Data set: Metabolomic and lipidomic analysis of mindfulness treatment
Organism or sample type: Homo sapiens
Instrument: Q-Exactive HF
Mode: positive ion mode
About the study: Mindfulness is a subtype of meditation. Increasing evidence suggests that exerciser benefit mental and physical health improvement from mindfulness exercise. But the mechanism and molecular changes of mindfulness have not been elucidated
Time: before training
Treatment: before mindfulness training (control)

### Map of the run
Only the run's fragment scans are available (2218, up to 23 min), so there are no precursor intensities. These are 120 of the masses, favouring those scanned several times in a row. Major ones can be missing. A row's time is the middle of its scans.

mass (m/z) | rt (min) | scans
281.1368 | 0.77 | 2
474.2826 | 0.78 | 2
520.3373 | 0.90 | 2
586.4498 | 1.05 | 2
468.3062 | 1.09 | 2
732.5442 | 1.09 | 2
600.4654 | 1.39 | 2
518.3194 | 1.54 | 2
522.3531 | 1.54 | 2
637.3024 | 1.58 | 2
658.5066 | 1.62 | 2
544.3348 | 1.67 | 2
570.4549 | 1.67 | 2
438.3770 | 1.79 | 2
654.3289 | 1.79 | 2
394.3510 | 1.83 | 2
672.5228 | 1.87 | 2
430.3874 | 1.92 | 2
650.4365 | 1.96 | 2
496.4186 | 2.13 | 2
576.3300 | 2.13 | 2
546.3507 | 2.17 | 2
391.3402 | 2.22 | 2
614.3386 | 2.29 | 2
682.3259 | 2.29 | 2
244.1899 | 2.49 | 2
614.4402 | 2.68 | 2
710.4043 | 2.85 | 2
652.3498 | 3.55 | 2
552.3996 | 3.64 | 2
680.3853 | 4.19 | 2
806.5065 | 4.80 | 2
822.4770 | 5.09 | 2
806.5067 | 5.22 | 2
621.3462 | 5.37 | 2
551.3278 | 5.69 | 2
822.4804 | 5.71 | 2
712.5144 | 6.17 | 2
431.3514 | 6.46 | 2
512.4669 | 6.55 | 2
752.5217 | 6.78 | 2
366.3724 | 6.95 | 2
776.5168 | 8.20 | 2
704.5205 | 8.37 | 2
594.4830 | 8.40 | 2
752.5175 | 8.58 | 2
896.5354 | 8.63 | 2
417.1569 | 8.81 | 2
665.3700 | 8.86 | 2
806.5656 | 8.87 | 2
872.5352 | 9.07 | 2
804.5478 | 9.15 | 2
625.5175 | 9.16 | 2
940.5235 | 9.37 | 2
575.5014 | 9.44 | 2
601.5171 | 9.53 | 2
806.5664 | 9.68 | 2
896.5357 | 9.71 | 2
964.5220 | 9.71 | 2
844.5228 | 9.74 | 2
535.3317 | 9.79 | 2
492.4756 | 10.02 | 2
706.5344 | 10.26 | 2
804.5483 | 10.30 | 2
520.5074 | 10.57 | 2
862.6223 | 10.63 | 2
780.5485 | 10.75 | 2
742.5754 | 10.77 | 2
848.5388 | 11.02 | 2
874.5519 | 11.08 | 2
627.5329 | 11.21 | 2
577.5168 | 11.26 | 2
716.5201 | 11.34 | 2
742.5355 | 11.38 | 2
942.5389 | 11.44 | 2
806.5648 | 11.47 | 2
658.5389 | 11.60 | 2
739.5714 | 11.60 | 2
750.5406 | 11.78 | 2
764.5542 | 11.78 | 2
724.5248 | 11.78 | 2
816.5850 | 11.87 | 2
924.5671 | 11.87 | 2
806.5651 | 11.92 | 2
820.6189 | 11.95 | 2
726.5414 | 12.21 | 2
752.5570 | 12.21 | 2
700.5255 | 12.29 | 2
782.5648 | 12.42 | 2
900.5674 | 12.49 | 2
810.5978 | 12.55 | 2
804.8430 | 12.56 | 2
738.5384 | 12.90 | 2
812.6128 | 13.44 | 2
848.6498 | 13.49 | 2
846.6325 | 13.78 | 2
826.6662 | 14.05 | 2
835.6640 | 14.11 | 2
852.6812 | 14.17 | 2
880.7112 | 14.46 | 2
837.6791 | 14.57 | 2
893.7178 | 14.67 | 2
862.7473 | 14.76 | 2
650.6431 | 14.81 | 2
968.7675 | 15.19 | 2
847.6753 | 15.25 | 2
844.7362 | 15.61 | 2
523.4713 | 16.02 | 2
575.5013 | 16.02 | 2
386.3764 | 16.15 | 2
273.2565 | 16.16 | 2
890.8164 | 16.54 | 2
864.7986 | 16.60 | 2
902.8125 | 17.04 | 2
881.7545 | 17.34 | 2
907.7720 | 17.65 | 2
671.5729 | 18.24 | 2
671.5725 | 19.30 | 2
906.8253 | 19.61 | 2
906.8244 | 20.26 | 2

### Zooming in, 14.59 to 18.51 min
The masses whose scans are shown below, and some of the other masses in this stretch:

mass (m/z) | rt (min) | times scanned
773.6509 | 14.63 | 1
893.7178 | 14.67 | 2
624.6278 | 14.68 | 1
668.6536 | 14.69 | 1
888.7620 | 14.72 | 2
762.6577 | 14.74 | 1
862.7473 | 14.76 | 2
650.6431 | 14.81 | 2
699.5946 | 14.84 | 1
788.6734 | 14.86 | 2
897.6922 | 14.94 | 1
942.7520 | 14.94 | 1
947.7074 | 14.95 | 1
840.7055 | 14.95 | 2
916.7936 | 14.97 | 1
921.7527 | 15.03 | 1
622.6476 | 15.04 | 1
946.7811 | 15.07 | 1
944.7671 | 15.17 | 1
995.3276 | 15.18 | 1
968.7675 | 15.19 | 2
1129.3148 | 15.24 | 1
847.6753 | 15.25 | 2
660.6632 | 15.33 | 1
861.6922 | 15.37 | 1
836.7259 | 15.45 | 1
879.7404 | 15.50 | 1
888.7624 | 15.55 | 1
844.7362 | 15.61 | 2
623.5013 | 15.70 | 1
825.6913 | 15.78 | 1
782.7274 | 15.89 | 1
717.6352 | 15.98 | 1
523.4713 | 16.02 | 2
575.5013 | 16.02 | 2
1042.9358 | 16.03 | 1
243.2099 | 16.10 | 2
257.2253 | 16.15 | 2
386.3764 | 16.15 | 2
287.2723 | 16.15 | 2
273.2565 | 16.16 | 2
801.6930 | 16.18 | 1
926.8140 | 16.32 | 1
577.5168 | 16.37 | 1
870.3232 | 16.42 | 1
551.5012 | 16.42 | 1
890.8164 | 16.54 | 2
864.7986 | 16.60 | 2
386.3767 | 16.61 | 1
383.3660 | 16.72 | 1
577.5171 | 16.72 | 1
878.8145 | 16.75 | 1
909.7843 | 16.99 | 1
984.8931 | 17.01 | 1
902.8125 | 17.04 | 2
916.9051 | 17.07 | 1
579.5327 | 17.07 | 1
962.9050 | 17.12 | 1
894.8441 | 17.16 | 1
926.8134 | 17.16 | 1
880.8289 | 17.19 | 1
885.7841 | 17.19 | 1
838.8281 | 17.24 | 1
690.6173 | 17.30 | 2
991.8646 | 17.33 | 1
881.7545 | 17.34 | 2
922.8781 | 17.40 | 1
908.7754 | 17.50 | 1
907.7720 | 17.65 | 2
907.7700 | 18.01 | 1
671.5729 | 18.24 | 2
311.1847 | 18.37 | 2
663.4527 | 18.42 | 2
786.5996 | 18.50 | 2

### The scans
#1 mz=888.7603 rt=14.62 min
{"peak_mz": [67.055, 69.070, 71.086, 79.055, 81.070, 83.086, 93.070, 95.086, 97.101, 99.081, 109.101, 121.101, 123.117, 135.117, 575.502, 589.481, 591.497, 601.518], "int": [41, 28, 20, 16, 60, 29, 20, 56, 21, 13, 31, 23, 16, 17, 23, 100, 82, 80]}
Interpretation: Ion formula probably C55H102NO7+.
Assigned peaks: 601.518: C39H69O4+ | 591.497: C37H67O5+ | 589.481: C37H65O5+ | 575.502: C37H67O4+ | 135.117: C10H15+ | 123.117: C9H15+ | 121.101: C9H13+ | 109.101: C8H13+ | 99.081: C6H11O+ | 97.101: C7H13+ | 95.086: C7H11+ | 93.070: C7H9+ | 83.086: C6H11+ | 81.070: C6H9+ | 79.055: C6H7+ | 71.086: C5H11+ | 69.070: C5H9+ | 67.055: C5H7+

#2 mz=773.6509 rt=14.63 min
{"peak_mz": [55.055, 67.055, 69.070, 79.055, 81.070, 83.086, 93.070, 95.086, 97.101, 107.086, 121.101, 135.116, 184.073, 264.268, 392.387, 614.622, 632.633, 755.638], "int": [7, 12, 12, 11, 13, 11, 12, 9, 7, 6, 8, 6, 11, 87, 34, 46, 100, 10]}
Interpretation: The ion is C44H90N2O6P+. Class: Organic phosphoric acids and derivatives.
Assigned peaks: 632.633: C42H82NO2+ | 614.622: C42H80NO+ | 392.387: C26H50NO+ | 264.268: C18H34N+ | 184.073: C5H15NO4P+ | 135.116: C10H15+ | 121.101: C9H13+ | 107.086: C8H11+ | 97.101: C7H13+ | 95.086: C7H11+ | 93.070: C7H9+ | 83.086: C6H11+ | 81.070: C6H9+ | 79.055: C6H7+ | 69.070: C5H9+ | 67.055: C5H7+ | 55.055: C4H7+

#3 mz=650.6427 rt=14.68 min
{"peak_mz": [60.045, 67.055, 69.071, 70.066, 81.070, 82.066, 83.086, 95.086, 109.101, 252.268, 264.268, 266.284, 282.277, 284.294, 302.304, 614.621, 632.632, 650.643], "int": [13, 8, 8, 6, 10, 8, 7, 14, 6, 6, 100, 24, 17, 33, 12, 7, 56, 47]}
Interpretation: The ion is C42H84NO3+. Class: Sphingolipids.
Assigned peaks: 650.643: C42H84NO3+ precursor | 632.632: C42H82NO2+ | 284.294: C18H38NO+ | 266.284: C18H36N+ | 264.268: C18H34N+ | 252.268: C17H34N+ | 109.101: C8H13+ | 95.086: C7H11+ | 83.086: C6H11+ | 82.066: C5H8N+ | 81.070: C6H9+ | 70.066: C4H8N+ | 69.071: C5H9+ | 67.055: C5H7+ | 60.045: C2H6NO+

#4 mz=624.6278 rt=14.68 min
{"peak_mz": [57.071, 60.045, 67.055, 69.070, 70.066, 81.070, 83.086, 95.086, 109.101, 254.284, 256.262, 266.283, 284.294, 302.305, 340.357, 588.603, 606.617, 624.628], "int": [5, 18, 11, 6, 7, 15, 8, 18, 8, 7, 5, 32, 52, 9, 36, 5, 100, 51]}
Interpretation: [M+H]+ of C40H81NO3. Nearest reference: Cer 40:0;O2; the fit is partial. Class: ceramide.
Assigned peaks: 624.628: C40H82NO3+ precursor | 606.617: C40H80NO2+ | 340.357: C22H46NO+ | 302.305: C18H40NO2+ | 284.294: C18H38NO+ | 266.283: C18H36N+ | 254.284: C17H36N+ | 109.101: C8H13+ | 95.086: C7H11+

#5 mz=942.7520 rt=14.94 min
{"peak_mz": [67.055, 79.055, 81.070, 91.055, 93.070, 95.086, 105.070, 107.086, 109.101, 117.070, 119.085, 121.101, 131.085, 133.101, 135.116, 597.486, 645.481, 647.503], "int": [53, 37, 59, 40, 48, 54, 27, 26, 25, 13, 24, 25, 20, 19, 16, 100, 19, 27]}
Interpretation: triacylglycerol; TG 58:11; C61H96O6; [M+NH4]+. Sum composition; the individual chains are not resolved.
Assigned peaks: 647.503: C43H67O4+ | 597.486: C39H65O4+ | 135.116: C10H15+ | 133.101: C10H13+ | 131.085: C10H11+ | 121.101: C9H13+ | 119.085: C9H11+ | 117.070: C9H9+ | 109.101: C8H13+ | 107.086: C8H11+ | 105.070: C8H9+ | 95.086: C7H11+ | 93.070: C7H9+ | 91.055: C7H7+ | 81.070: C6H9+ | 79.055: C6H7+ | 67.055: C5H7+

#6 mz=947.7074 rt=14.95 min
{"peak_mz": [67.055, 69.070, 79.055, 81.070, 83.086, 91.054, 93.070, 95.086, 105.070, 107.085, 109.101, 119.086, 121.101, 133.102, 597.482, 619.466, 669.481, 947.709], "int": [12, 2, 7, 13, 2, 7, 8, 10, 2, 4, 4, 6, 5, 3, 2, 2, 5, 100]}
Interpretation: Elutes with scan 5, and together they fit one molecule, C61H96O6, as [M+NH4]+ there and [M+Na]+ here. So this ion is probably C61H96NaO6+.
Assigned peaks: 947.709: C61H96NaO6+ precursor | 133.102: C10H13+ | 121.101: C9H13+ | 119.086: C9H11+ | 109.101: C8H13+ | 107.085: C8H11+ | 105.070: C8H9+ | 95.086: C7H11+ | 93.070: C7H9+ | 91.054: C7H7+ | 83.086: C6H11+ | 81.070: C6H9+ | 79.055: C6H7+ | 69.070: C5H9+ | 67.055: C5H7+

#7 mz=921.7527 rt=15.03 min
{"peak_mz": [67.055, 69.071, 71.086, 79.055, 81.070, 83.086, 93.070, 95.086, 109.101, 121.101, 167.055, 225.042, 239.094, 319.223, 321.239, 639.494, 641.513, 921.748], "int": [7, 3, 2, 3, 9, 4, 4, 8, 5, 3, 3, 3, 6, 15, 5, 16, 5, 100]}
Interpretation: Ion formula probably C57H102NaO7+.
Assigned peaks: 921.748: C57H102NaO7+ precursor | 639.494: C39H68NaO5+ | 319.223: C18H32NaO3+ | 167.055: C5H11O6+ | 121.101: C9H13+ | 109.101: C8H13+ | 95.086: C7H11+ | 93.070: C7H9+ | 83.086: C6H11+ | 81.070: C6H9+ | 79.055: C6H7+ | 71.086: C5H11+ | 69.071: C5H9+ | 67.055: C5H7+

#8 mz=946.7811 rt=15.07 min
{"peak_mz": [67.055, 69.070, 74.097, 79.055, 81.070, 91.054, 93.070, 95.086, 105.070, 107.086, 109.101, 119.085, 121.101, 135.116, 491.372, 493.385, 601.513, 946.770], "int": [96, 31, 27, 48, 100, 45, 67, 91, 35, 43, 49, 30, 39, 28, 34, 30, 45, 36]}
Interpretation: Low-mass fragments fit 135.116 C10H15+, 121.101 C9H13+, 119.085 C9H11+, 109.101 C8H13+, 107.086 C8H11+, 105.070 C8H9+, 95.086 C7H11+, 93.070 C7H9+, 91.054 C7H7+, 81.070 C6H9+, 79.055 C6H7+, 74.097 C4H12N+, 69.070 C5H9+, 67.055 C5H7+. Often a marker: 91.054 (benzyl or tropylium); isomers are possible.

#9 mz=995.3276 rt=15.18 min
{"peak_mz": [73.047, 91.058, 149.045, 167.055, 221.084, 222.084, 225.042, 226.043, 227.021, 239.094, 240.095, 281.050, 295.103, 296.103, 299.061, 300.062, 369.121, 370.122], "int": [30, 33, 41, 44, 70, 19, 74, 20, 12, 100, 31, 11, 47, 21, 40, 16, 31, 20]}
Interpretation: No confident match or formula.

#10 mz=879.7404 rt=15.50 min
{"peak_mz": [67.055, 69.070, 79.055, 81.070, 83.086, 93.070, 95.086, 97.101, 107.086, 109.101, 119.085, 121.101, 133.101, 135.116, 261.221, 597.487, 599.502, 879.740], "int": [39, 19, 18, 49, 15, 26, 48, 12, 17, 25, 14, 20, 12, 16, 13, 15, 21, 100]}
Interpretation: C55H100NaO6+; most likely C55H100O6 as [M+Na]+. No structure assigned. Class: Glycerolipids.
Assigned peaks: 879.740: C55H100NaO6+ precursor | 261.221: C18H29O+ | 135.116: C10H15+ | 133.101: C10H13+ | 121.101: C9H13+ | 119.085: C9H11+ | 109.101: C8H13+ | 107.086: C8H11+ | 97.101: C7H13+ | 95.086: C7H11+ | 93.070: C7H9+ | 83.086: C6H11+ | 81.070: C6H9+ | 79.055: C6H7+ | 69.070: C5H9+ | 67.055: C5H7+

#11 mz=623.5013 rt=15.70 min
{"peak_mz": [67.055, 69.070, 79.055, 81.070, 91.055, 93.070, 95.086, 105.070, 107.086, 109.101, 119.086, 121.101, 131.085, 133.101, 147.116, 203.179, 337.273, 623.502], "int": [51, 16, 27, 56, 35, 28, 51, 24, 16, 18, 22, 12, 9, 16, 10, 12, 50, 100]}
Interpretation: Ion formula probably C41H67O4+.
Assigned peaks: 623.502: C41H67O4+ precursor | 337.273: C21H37O3+ | 147.116: C11H15+ | 133.101: C10H13+ | 131.085: C10H11+ | 121.101: C9H13+ | 119.086: C9H11+ | 109.101: C8H13+ | 107.086: C8H11+ | 105.070: C8H9+ | 95.086: C7H11+ | 93.070: C7H9+ | 91.055: C7H7+ | 81.070: C6H9+ | 79.055: C6H7+ | 69.070: C5H9+ | 67.055: C5H7+

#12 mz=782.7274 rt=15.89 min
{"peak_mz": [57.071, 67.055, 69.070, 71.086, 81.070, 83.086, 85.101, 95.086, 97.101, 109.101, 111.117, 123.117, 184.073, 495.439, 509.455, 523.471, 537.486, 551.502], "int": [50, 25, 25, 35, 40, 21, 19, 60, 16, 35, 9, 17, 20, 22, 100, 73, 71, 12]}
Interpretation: Low-mass fragments fit 123.117 C9H15+, 111.117 C8H15+, 109.101 C8H13+, 97.101 C7H13+, 95.086 C7H11+, 85.101 C6H13+, 83.086 C6H11+, 81.070 C6H9+, 71.086 C5H11+, 69.070 C5H9+, 67.055 C5H7+, 57.071 C4H9+.

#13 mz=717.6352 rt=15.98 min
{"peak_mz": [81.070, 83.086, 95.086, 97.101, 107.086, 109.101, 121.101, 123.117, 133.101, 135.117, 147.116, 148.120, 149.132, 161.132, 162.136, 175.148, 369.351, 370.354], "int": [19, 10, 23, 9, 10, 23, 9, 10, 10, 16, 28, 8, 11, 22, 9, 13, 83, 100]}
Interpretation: Ion formula probably C49H82NO2+. What was isolated is the M+1 isotope of that ion.

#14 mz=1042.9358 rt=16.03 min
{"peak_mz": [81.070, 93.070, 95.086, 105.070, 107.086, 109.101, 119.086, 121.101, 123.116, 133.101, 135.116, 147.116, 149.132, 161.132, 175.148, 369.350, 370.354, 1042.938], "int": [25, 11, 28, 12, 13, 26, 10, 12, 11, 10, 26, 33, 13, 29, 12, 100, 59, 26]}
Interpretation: Low-mass fragments fit 161.132 C12H17+, 149.132 C11H17+, 147.116 C11H15+, 135.116 C10H15+, 133.101 C10H13+, 123.116 C9H15+, 121.101 C9H13+, 119.086 C9H11+, 109.101 C8H13+, 107.086 C8H11+, 105.070 C8H9+, 95.086 C7H11+, 93.070 C7H9+, 81.070 C6H9+.

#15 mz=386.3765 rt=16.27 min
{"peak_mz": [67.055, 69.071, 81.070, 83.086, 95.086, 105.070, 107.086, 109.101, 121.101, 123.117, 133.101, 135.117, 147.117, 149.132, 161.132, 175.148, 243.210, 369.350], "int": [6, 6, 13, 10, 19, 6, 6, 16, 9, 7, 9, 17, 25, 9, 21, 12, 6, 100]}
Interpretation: The ion is C27H48N+. Class: Steroids and steroid derivatives.
Assigned peaks: 175.148: C13H19+ | 161.132: C12H17+ | 149.132: C11H17+ | 147.117: C11H15+ | 135.117: C10H15+ | 133.101: C10H13+ | 123.117: C9H15+ | 121.101: C9H13+ | 109.101: C8H13+ | 107.086: C8H11+ | 105.070: C8H9+ | 95.086: C7H11+ | 83.086: C6H11+ | 81.070: C6H9+ | 69.071: C5H9+ | 67.055: C5H7+

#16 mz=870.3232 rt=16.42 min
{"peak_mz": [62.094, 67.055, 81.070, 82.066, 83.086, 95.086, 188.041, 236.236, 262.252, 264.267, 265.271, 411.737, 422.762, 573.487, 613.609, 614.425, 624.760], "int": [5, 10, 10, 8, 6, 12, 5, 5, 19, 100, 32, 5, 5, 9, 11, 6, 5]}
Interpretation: Low-mass fragments fit 95.086 C7H11+, 83.086 C6H11+, 82.066 C5H8N+, 81.070 C6H9+.

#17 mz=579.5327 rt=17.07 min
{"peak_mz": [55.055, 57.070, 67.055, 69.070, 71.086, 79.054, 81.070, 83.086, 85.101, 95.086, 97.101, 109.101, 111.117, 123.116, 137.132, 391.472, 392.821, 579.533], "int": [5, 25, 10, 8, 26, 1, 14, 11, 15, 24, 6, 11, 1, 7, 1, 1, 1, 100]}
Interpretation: C37H71O4+; most likely C37H72O5 as [M+H-H2O]+. No structure assigned. Class: Glycerolipids.
Assigned peaks: 579.533: C37H71O4+ precursor | 137.132: C10H17+ | 123.116: C9H15+ | 111.117: C8H15+ | 109.101: C8H13+ | 97.101: C7H13+ | 95.086: C7H11+ | 85.101: C6H13+ | 83.086: C6H11+ | 81.070: C6H9+ | 71.086: C5H11+ | 69.070: C5H9+ | 67.055: C5H7+ | 57.070: C4H9+ | 55.055: C4H7+

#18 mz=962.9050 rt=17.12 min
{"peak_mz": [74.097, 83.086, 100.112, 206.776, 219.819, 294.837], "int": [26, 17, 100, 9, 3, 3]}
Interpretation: Low-mass fragments fit 100.112 C6H14N+, 83.086 C6H11+, 74.097 C4H12N+.

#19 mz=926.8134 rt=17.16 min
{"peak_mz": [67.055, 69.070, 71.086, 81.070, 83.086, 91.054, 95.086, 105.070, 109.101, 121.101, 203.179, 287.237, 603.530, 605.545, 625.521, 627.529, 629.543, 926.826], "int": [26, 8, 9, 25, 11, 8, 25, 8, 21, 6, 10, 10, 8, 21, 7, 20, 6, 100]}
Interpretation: C59H108NO6+; most likely C59H104O6 as [M+NH4]+. No structure assigned. Class: Glycerolipids. A better scan would help confirm this.
Assigned peaks: 926.826: C59H108NO6+ precursor | 625.521: C41H69O4+ | 287.237: C20H31O+ | 203.179: C15H23+ | 121.101: C9H13+ | 109.101: C8H13+ | 105.070: C8H9+ | 95.086: C7H11+ | 91.054: C7H7+ | 83.086: C6H11+ | 81.070: C6H9+ | 71.086: C5H11+ | 69.070: C5H9+ | 67.055: C5H7+

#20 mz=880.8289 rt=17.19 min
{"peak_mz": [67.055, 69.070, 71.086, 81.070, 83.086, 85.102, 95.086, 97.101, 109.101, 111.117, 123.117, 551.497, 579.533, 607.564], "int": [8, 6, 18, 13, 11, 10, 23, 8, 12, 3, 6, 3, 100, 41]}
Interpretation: Level 3: TG 52:0 | C55H106O6 | [M+NH4]+. Only the total of carbons and double bonds is known.
Assigned peaks: 607.564: C39H75O4+ | 579.533: C37H71O4+ | 123.117: C9H15+ | 109.101: C8H13+ | 97.101: C7H13+ | 95.086: C7H11+ | 85.102: C6H13+ | 83.086: C6H11+ | 81.070: C6H9+ | 71.086: C5H11+ | 69.070: C5H9+ | 67.055: C5H7+

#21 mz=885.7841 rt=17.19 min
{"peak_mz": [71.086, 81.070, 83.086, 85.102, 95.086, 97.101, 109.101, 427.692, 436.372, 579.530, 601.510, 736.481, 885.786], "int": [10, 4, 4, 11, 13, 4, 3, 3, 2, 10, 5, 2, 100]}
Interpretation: Appears at about the same time as scan 20, and together they fit one molecule, C55H106O6, as [M+NH4]+ there and [M+Na]+ here. So this ion is probably C55H106NaO6+.
Assigned peaks: 885.786: C55H106NaO6+ precursor | 436.372: C31H48O+• | 109.101: C8H13+ | 97.101: C7H13+ | 95.086: C7H11+ | 85.102: C6H13+ | 83.086: C6H11+ | 81.070: C6H9+ | 71.086: C5H11+

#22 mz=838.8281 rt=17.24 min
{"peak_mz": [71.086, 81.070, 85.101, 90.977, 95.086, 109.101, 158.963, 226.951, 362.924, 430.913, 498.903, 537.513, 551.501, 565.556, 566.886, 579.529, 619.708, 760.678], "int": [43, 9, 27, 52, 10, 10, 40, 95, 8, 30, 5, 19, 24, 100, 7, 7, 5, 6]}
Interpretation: Low-mass fragments fit 109.101 C8H13+, 95.086 C7H11+, 85.101 C6H13+, 81.070 C6H9+, 71.086 C5H11+.

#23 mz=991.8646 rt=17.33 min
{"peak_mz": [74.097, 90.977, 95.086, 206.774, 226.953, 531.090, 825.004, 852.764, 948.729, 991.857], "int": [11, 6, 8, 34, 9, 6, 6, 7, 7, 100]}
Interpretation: Low-mass fragments fit 95.086 C7H11+, 74.097 C4H12N+.

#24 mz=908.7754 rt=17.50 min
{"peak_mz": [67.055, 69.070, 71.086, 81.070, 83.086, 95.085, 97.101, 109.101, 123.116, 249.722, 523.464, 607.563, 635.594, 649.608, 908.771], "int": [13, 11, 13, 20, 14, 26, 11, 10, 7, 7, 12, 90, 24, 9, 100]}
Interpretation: Low-mass fragments fit 109.101 C8H13+, 97.101 C7H13+, 95.085 C7H11+, 83.086 C6H11+, 81.070 C6H9+, 71.086 C5H11+, 69.070 C5H9+, 67.055 C5H7+.

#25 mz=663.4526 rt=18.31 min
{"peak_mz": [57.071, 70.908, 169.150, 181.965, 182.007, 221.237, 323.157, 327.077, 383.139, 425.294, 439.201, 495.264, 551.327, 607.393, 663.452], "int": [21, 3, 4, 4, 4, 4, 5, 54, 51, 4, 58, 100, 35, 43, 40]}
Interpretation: Mass differences fit C4H8 to 607.393. Low-mass fragments fit 57.071 C4H9+.

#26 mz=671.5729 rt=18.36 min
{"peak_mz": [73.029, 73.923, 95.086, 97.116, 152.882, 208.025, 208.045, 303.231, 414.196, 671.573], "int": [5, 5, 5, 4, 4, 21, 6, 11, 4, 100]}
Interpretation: Ion formula probably C45H76NaO2+. A better scan would help confirm this.

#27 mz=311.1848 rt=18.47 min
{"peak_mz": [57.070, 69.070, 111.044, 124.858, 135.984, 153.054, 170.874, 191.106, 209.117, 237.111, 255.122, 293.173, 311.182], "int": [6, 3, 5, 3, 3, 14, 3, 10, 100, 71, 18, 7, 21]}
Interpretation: C17H27O5+; most likely C17H26O5 as [M+H]+. No structure assigned.
Assigned peaks: 311.182: C17H27O5+ precursor | 209.117: C12H17O3+ | 191.106: C12H15O2+ | 153.054: C8H9O3+ | 111.044: C6H7O2+ | 57.070: C4H9+

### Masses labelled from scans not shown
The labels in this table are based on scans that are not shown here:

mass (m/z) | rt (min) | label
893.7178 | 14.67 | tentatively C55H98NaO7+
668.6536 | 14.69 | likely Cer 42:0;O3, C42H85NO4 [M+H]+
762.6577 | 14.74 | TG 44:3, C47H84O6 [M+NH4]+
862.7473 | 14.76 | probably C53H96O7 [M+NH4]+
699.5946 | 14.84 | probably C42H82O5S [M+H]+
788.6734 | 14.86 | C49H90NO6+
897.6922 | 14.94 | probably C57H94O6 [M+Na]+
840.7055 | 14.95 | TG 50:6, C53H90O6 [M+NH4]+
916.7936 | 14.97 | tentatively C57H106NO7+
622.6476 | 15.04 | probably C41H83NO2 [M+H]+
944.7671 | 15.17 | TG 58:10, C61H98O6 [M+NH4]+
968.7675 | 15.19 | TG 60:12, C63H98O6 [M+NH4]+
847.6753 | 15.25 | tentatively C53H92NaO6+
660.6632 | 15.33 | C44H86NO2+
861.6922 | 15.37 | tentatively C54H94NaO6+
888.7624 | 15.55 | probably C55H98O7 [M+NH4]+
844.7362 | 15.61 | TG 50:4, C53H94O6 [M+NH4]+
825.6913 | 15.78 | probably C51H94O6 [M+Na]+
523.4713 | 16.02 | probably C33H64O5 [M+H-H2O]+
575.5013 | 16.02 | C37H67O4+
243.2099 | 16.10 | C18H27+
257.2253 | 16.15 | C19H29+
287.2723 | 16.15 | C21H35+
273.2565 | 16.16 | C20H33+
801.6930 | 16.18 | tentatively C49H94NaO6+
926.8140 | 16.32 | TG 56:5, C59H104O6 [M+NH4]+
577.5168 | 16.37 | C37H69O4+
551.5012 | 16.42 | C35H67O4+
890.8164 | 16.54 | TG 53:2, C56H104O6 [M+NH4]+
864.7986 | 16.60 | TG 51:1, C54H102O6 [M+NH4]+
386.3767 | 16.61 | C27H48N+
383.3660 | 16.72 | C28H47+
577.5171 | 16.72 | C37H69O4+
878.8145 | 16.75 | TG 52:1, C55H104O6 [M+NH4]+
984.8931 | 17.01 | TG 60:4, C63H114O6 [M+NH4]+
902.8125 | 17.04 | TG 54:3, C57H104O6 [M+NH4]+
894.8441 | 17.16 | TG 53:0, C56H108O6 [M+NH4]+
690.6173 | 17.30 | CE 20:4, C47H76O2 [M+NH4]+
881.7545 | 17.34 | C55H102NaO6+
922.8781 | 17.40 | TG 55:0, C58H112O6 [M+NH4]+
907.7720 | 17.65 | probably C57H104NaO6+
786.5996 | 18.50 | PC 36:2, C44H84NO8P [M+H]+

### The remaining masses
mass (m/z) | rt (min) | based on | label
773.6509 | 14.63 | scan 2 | C44H90N2O6P+
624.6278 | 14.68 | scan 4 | tentatively Cer 40:0;O2 or an isomer, C40H81NO3 [M+H]+
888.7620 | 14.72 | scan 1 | tentatively C55H102NO7+
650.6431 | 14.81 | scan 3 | C42H84NO3+
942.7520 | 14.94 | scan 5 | TG 58:11, C61H96O6 [M+NH4]+
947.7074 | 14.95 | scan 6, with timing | probably [M+Na]+ of the molecule that gives 942.7520 (TG 58:11)
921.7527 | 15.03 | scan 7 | tentatively C57H102NaO7+
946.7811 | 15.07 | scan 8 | unlabelled
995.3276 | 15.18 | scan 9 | unlabelled
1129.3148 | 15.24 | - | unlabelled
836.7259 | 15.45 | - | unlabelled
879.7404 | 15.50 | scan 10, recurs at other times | probably C55H100O6 [M+Na]+ (perhaps background, or a peak's tail)
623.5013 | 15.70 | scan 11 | tentatively C41H67O4+
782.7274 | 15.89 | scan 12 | unlabelled
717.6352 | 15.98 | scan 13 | perhaps an isotope peak of C49H82NO2+
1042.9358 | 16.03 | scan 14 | unlabelled
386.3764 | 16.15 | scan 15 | C27H48N+
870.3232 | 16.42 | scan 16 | unlabelled
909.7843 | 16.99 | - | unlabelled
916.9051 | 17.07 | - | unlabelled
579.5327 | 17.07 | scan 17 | probably C37H72O5 [M+H-H2O]+
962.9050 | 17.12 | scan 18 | unlabelled
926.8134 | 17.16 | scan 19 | probably C59H104O6 [M+NH4]+
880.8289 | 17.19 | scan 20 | TG 52:0, C55H106O6 [M+NH4]+
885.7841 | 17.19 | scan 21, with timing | probably [M+Na]+ of the molecule that gives 880.8289 (TG 52:0)
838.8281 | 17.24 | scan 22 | unlabelled
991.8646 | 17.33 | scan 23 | unlabelled
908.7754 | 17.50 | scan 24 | unlabelled
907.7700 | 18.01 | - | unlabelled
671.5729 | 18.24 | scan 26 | tentatively C45H76NaO2+
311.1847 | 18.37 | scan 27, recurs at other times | probably C17H26O5 [M+H]+ (perhaps background, or a peak's tail)
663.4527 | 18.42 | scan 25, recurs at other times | unlabelled (perhaps background, or a peak's tail)

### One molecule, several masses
- At 14.94 min, 2 masses probably come from one molecule, TG 58:11 (C61H96O6): 942.7520 [M+NH4]+ and 947.7074 [M+Na]+.
- At 17.19 min, 2 masses probably come from one molecule, TG 52:0 (C55H106O6): 880.8289 [M+NH4]+ and 885.7841 [M+Na]+.